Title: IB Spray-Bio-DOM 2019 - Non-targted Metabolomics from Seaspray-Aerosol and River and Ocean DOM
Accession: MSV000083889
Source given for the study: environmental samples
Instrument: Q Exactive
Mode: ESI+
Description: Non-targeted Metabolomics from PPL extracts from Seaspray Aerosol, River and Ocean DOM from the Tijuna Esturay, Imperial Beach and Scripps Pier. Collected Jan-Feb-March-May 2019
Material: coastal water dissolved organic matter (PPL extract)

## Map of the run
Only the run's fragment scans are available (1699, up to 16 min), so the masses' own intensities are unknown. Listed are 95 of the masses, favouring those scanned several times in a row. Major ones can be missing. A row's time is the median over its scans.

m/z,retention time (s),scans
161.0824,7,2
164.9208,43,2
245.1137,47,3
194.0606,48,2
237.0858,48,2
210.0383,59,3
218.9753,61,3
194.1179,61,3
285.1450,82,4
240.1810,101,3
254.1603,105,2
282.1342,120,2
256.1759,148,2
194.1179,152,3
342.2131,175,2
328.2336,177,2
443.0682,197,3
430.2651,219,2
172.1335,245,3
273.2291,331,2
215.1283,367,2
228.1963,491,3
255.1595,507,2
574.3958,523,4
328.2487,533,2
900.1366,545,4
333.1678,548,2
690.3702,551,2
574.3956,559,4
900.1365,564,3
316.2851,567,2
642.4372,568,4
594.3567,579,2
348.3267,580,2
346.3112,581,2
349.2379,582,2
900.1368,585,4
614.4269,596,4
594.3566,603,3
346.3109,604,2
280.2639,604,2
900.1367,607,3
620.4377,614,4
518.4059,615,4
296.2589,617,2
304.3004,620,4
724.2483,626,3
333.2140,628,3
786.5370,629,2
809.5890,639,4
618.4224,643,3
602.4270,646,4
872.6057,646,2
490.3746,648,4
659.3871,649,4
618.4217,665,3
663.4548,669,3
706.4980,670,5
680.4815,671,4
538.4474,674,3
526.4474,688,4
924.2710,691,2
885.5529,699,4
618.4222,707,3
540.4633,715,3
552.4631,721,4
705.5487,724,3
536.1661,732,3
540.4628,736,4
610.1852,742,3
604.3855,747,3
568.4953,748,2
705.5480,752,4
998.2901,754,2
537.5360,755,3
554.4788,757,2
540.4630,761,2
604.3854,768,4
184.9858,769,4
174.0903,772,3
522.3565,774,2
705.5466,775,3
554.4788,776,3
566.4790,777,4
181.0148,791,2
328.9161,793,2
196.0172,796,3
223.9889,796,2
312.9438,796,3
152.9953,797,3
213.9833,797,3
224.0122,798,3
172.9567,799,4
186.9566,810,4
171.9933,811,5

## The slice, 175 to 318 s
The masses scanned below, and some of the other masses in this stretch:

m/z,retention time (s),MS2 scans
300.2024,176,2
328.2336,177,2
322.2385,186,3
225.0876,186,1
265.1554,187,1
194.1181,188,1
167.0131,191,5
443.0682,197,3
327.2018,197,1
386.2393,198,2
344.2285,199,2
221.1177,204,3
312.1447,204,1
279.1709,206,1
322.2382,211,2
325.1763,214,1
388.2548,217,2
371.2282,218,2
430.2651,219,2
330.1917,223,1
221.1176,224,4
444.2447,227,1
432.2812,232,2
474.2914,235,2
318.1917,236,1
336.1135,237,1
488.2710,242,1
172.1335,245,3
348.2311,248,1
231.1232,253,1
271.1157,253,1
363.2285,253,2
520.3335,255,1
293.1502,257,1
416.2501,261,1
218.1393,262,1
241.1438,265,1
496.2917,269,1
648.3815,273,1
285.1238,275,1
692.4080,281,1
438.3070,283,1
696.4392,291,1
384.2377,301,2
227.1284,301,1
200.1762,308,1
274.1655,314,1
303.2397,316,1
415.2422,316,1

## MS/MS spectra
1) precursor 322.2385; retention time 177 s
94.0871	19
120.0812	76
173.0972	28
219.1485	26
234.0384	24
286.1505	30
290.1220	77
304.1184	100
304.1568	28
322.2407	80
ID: Ion formula probably C19H32NO3+.

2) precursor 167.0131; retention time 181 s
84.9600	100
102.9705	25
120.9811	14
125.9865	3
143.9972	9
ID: Reads as inorganic or metal-containing ion.

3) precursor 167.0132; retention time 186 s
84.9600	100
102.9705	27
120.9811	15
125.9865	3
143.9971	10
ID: Reads as inorganic or metal-containing ion.

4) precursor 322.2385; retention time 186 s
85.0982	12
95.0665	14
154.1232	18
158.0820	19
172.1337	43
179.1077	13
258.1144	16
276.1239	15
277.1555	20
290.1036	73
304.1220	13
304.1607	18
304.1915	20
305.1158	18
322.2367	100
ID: Ion formula probably C19H32NO3+. This scan alone may not settle the call.

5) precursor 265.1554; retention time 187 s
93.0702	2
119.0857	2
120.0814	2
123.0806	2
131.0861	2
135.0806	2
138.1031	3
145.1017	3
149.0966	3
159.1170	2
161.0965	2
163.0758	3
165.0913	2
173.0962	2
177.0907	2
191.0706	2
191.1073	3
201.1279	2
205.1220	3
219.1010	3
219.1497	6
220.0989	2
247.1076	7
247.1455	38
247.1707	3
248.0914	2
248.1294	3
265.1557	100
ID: Ion formula probably C14H21N2O3+.
Peaks: m/z 265.1557 C14H21N2O3+ (precursor); m/z 248.1294 C14H18NO3+ (NH3 lost); m/z 247.1455 C14H19N2O2+ (H2O lost); m/z 219.1497 C13H19N2O+ (CH2O2 lost); m/z 205.1220 C13H17O2+ (CH4N2O lost); m/z 191.1073 C12H15O2+ (C2H6N2O lost); m/z 191.0706 C11H11O3+ (C3H10N2 lost); m/z 177.0907 C11H13O2+ (C3H8N2O lost); m/z 173.0962 C12H13O+ (C2H8N2O2 lost); m/z 165.0913 C10H13O2+; m/z 163.0758 C10H11O2+; m/z 161.0965 C11H13O+; m/z 159.1170 C12H15+; m/z 149.0966 C10H13O+; m/z 145.1017 C11H13+; m/z 135.0806 C9H11O+; m/z 131.0861 C10H11+; m/z 123.0806 C8H11O+; m/z 120.0814 C8H10N+; m/z 119.0857 C9H11+; m/z 93.0702 C7H9+

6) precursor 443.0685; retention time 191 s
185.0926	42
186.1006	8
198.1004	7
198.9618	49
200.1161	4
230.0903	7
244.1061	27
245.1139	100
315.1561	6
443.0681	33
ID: Tentative formulas, best first: C18H20ClN2O7S+ 0.13.

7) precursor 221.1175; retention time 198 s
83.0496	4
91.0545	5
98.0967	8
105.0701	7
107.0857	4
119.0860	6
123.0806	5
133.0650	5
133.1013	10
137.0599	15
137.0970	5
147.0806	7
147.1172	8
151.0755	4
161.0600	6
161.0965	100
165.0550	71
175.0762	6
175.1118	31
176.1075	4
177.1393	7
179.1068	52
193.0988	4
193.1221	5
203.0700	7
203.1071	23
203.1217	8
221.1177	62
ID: Ion formula C13H17O3+; adduct and structure open.
Peaks: m/z 221.1177 C13H17O3+ (precursor); m/z 203.1071 C13H15O2+ (H2O lost); m/z 193.1221 C12H17O2+ (CO lost); m/z 179.1068 C11H15O2+ (C2H2O lost); m/z 175.1118 C12H15O+ (CH2O2 lost); m/z 175.0762 C11H11O2+ (C2H6O lost); m/z 165.0550 C9H9O3+ (C4H8 lost); m/z 161.0965 C11H13O+ (C2H4O2 lost); m/z 161.0600 C10H9O2+ (C3H8O lost); m/z 151.0755 C9H11O2+ (C4H6O lost); m/z 147.1172 C11H15+ (C2H2O3 lost); m/z 147.0806 C10H11O+ (C3H6O2 lost); m/z 137.0970 C9H13O+ (C4H4O2 lost); m/z 137.0599 C8H9O2+ (C5H8O lost); m/z 133.1013 C10H13+ (C3H4O3 lost); m/z 133.0650 C9H9O+ (C4H8O2 lost); m/z 123.0806 C8H11O+ (C5H6O2 lost); m/z 119.0860 C9H11+; m/z 105.0701 C8H9+; m/z 91.0545 C7H7+

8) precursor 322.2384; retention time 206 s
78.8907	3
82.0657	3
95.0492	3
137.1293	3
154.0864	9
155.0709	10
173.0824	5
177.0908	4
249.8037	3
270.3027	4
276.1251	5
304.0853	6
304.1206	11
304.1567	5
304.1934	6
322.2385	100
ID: Ion formula probably C19H32NO3+. This scan alone may not settle the call.

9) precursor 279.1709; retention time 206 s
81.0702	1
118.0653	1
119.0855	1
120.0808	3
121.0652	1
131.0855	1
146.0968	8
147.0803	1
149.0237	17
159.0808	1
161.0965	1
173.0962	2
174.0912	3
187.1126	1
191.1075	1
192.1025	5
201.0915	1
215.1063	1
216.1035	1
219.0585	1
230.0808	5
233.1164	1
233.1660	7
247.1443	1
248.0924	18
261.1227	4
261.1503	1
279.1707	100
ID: Ion formula probably C15H23N2O3+. The call may need more than this one scan.
Peaks: m/z 279.1707 C15H23N2O3+ (precursor); m/z 247.1443 C14H19N2O2+ (CH4O lost); m/z 233.1660 C14H21N2O+ (CH2O2 lost); m/z 215.1063 C14H15O2+; m/z 201.0915 C13H13O2+; m/z 192.1025 C11H14NO2+ (C4H9NO lost); m/z 191.1075 C12H15O2+ (C3H8N2O lost); m/z 187.1126 C13H15O+ (C2H8N2O2 lost); m/z 174.0912 C11H12NO+; m/z 173.0962 C12H13O+; m/z 161.0965 C11H13O+; m/z 159.0808 C11H11O+; m/z 149.0237 C8H5O3+; m/z 147.0803 C10H11O+; m/z 146.0968 C10H12N+; m/z 131.0855 C10H11+; m/z 121.0652 C8H9O+; m/z 120.0808 C8H10N+; m/z 119.0855 C9H11+; m/z 118.0653 C8H8N+; m/z 81.0702 C6H9+

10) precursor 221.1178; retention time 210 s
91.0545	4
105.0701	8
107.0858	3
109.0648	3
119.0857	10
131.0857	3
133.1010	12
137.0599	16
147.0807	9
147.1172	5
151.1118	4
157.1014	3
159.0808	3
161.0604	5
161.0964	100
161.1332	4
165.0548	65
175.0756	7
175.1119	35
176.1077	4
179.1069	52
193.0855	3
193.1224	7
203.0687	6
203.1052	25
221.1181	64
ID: Ion formula C13H17O3+; adduct and structure open.
Peaks: m/z 221.1181 C13H17O3+ (precursor); m/z 193.1224 C12H17O2+ (CO lost); m/z 179.1069 C11H15O2+ (C2H2O lost); m/z 175.1119 C12H15O+ (CH2O2 lost); m/z 175.0756 C11H11O2+ (C2H6O lost); m/z 165.0548 C9H9O3+ (C4H8 lost); m/z 161.0964 C11H13O+ (C2H4O2 lost); m/z 161.0604 C10H9O2+ (C3H8O lost); m/z 147.1172 C11H15+ (C2H2O3 lost); m/z 147.0807 C10H11O+ (C3H6O2 lost); m/z 137.0599 C8H9O2+ (C5H8O lost); m/z 133.1010 C10H13+ (C3H4O3 lost); m/z 119.0857 C9H11+; m/z 105.0701 C8H9+

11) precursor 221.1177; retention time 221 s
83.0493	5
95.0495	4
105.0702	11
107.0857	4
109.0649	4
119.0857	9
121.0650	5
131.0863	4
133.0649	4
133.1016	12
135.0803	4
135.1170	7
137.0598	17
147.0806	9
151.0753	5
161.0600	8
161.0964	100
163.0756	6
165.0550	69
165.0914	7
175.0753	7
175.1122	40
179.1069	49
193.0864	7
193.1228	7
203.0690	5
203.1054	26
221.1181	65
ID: Ion formula C13H17O3+; adduct and structure open.
Peaks: m/z 221.1181 C13H17O3+ (precursor); m/z 193.1228 C12H17O2+ (CO lost); m/z 193.0864 C11H13O3+ (C2H4 lost); m/z 179.1069 C11H15O2+ (C2H2O lost); m/z 175.1122 C12H15O+ (CH2O2 lost); m/z 175.0753 C11H11O2+ (C2H6O lost); m/z 165.0914 C10H13O2+ (C3H4O lost); m/z 165.0550 C9H9O3+ (C4H8 lost); m/z 163.0756 C10H11O2+ (C3H6O lost); m/z 161.0964 C11H13O+ (C2H4O2 lost); m/z 161.0600 C10H9O2+ (C3H8O lost); m/z 151.0753 C9H11O2+ (C4H6O lost); m/z 147.0806 C10H11O+ (C3H6O2 lost); m/z 137.0598 C8H9O2+ (C5H8O lost); m/z 135.1170 C10H15+ (C3H2O3 lost); m/z 135.0803 C9H11O+ (C4H6O2 lost); m/z 133.1016 C10H13+ (C3H4O3 lost); m/z 133.0649 C9H9O+ (C4H8O2 lost); m/z 121.0650 C8H9O+; m/z 119.0857 C9H11+; m/z 109.0649 C7H9O+; m/z 107.0857 C8H11+; m/z 105.0702 C8H9+; m/z 95.0495 C6H7O+; m/z 83.0493 C5H7O+

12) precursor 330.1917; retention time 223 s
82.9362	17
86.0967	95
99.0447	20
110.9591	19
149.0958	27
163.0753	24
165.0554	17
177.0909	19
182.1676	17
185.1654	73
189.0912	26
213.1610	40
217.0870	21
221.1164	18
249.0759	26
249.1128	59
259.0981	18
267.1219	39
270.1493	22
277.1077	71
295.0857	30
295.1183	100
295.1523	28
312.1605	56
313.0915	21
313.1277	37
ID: Ion formula probably C16H28NO6+. This scan alone may not settle the call.

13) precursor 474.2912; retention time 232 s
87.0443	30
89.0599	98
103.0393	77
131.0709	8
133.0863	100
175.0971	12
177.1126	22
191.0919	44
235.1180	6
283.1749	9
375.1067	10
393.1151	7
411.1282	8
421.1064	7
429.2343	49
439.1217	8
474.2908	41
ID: Ion C20H44NO11+, likely [M+NH4]+ of C20H40O11; structure open.
Peaks: m/z 474.2908 C20H44NO11+ (precursor); m/z 429.2343 C18H37O11+ (C2H7N lost); m/z 283.1749 C12H27O7+; m/z 235.1180 C10H19O6+; m/z 191.0919 C8H15O5+; m/z 177.1126 C8H17O4+; m/z 175.0971 C8H15O4+; m/z 133.0863 C6H13O3+; m/z 131.0709 C6H11O3+; m/z 103.0393 C4H7O3+; m/z 89.0599 C4H9O2+; m/z 87.0443 C4H7O2+
Chance of each structure for C20H40O11 [M+NH4]+: 0.19 CCOC(=O)COCCOCCOCCOCCOCCOCCOCCOCCO (in silico); 0.81 none of these

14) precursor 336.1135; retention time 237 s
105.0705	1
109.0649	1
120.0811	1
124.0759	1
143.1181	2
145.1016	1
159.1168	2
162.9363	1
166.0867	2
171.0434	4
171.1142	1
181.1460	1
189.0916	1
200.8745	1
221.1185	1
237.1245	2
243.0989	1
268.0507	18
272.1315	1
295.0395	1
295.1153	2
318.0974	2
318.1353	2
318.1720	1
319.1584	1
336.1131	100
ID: Mass differences fit C5H8 to 268.0507. Fragments with one fitting formula: 166.0867 C9H12NO2+, 145.1016 C11H13+, 143.1181 C7H15N2O+, 124.0759 C7H10NO+, 120.0811 C8H10N+, 109.0649 C7H9O+.

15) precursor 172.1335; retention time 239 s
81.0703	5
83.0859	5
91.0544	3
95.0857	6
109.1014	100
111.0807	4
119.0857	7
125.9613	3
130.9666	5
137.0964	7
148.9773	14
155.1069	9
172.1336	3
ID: Ion C9H18NO2+, likely [M+NH4]+ of C9H14O2; structure open.
Peaks: m/z 172.1336 C9H18NO2+ (precursor); m/z 155.1069 C9H15O2+ (NH3 lost); m/z 137.0964 C9H13O+ (H2O + NH3 lost); m/z 119.0857 C9H11+ (2 H2O + NH3 lost); m/z 111.0807 C7H11O+ (C2H7NO lost); m/z 109.1014 C8H13+ (CH5NO2 lost); m/z 95.0857 C7H11+ (C2H7NO2 lost); m/z 83.0859 C6H11+ (C3H7NO2 lost); m/z 81.0703 C6H9+ (C3H9NO2 lost)

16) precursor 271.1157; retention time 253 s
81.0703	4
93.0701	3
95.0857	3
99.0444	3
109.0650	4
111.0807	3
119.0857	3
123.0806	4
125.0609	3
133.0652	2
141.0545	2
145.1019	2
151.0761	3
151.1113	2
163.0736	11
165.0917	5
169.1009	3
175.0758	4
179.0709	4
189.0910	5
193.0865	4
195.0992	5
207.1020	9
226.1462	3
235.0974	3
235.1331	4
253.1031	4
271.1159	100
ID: Ion formula probably C11H20NaO6+. This ion alone may not settle the call.
Peaks: m/z 271.1159 C11H20NaO6+ (precursor); m/z 195.0992 C9H16NaO3+ (C2H4O3 lost); m/z 193.0865 C11H13O3+; m/z 179.0709 C10H11O3+; m/z 175.0758 C11H11O2+; m/z 165.0917 C10H13O2+; m/z 163.0736 C8H12NaO2+; m/z 151.1113 C10H15O+; m/z 151.0761 C9H11O2+; m/z 145.1019 C11H13+; m/z 141.0545 C7H9O3+; m/z 133.0652 C9H9O+; m/z 125.0609 C7H9O2+; m/z 123.0806 C8H11O+; m/z 119.0857 C9H11+; m/z 111.0807 C7H11O+; m/z 109.0650 C7H9O+; m/z 99.0444 C5H7O2+; m/z 95.0857 C7H11+; m/z 93.0701 C7H9+; m/z 81.0703 C6H9+

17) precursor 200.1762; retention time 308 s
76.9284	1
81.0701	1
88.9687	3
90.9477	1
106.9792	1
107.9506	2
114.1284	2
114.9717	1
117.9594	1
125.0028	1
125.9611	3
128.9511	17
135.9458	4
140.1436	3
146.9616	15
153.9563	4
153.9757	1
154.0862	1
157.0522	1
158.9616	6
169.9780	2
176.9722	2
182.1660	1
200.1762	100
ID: Ion formula probably C10H22N3O+. The call may need more than this one scan.

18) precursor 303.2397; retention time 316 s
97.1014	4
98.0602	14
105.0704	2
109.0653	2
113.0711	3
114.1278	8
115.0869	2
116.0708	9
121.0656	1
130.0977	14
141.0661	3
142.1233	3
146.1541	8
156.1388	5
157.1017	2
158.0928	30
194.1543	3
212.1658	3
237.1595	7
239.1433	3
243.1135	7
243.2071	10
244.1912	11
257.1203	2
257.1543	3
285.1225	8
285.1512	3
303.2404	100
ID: Fragments with one fitting formula: 158.0928 C6H12N3O2+, 156.1388 C9H18NO+, 146.1541 C8H20NO+, 142.1233 C8H16NO+, 130.0977 C5H12N3O+, 116.0708 C5H10NO2+, 115.0869 C5H11N2O+, 114.1278 C7H16N+, 113.0711 C5H9N2O+, 109.0653 C7H9O+, 98.0602 C5H8NO+, 97.1014 C7H13+. Tentative formulas, best first: C14H31N4O3+ 0.26.

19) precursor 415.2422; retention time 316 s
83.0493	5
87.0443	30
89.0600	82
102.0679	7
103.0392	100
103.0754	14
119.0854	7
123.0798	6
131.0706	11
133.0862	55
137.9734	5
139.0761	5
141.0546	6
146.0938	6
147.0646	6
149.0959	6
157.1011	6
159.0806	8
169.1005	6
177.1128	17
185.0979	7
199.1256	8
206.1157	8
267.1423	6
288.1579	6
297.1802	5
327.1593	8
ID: Fragments with one fitting formula: 159.0806 C11H11O+, 157.1011 C12H13+, 141.0546 C7H9O3+, 139.0761 C8H11O2+, 133.0862 C6H13O3+, 131.0706 C6H11O3+, 119.0854 C9H11+, 103.0754 C5H11O2+, 103.0392 C4H7O3+, 89.0600 C4H9O2+, 87.0443 C4H7O2+, 83.0493 C5H7O+.

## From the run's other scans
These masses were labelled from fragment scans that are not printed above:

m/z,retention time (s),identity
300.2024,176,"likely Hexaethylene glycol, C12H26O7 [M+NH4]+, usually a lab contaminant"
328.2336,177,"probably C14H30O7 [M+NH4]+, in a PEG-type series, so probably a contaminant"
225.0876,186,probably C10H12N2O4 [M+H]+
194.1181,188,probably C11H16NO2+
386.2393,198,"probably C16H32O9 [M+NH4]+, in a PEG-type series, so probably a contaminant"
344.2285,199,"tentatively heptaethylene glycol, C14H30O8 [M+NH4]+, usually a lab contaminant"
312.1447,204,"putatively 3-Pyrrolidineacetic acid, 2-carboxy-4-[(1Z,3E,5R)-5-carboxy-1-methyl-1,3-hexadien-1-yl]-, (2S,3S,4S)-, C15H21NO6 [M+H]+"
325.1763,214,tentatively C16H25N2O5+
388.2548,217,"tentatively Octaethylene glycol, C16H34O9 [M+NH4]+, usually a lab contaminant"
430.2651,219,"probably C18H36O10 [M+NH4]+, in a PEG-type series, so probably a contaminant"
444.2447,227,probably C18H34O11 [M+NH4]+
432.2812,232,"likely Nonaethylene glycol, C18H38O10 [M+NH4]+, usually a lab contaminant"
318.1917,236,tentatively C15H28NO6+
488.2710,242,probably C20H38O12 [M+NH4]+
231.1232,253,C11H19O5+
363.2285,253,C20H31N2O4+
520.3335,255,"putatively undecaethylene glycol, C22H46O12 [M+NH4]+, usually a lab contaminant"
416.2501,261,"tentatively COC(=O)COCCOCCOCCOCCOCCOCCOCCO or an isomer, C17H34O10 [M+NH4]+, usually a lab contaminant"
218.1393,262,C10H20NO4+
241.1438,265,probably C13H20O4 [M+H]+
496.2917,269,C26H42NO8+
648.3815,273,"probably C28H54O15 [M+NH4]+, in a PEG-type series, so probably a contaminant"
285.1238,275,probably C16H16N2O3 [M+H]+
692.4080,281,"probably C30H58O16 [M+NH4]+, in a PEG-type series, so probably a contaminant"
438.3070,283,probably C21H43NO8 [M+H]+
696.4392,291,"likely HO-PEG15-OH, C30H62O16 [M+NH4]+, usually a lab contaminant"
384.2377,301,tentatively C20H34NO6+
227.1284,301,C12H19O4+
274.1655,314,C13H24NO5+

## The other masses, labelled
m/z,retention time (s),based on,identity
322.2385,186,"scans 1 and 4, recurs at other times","tentatively C19H32NO3+ (perhaps background, or a peak's tail)"
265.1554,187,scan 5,tentatively C14H21N2O3+
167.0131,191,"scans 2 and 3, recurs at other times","probably an inorganic or metal-containing ion (perhaps background, or a peak's tail)"
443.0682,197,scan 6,unlabelled
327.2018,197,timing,"probably [M+H]+ of the molecule that gives 344.2285 (tentatively heptaethylene glycol), usually a lab contaminant"
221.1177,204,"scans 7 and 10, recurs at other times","C13H17O3+ (perhaps background, or a peak's tail)"
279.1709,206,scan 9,tentatively C15H23N2O3+
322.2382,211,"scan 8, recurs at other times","tentatively C19H32NO3+ (perhaps background, or a peak's tail)"
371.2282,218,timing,"probably [M+H]+ of the molecule that gives 388.2548 (tentatively Octaethylene glycol), usually a lab contaminant"
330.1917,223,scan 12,tentatively C16H28NO6+
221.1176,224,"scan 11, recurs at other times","C13H17O3+ (perhaps background, or a peak's tail)"
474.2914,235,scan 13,"probably C20H40O11 [M+NH4]+, in a PEG-type series, so probably a contaminant"
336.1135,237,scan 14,unlabelled
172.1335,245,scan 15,probably C9H14O2 [M+NH4]+
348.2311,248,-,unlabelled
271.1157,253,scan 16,tentatively C11H20NaO6+
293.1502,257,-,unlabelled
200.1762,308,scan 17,tentatively C10H22N3O+
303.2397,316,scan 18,unlabelled
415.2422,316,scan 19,unlabelled

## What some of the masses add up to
- At 199 s, 2 masses probably come from one molecule, tentatively heptaethylene glycol (C14H30O8), usually a lab contaminant: 344.2285 [M+NH4]+ and 327.2018 [M+H]+.
- At 217 s, 2 masses probably come from one molecule, tentatively Octaethylene glycol (C16H34O9), usually a lab contaminant: 388.2548 [M+NH4]+ and 371.2282 [M+H]+.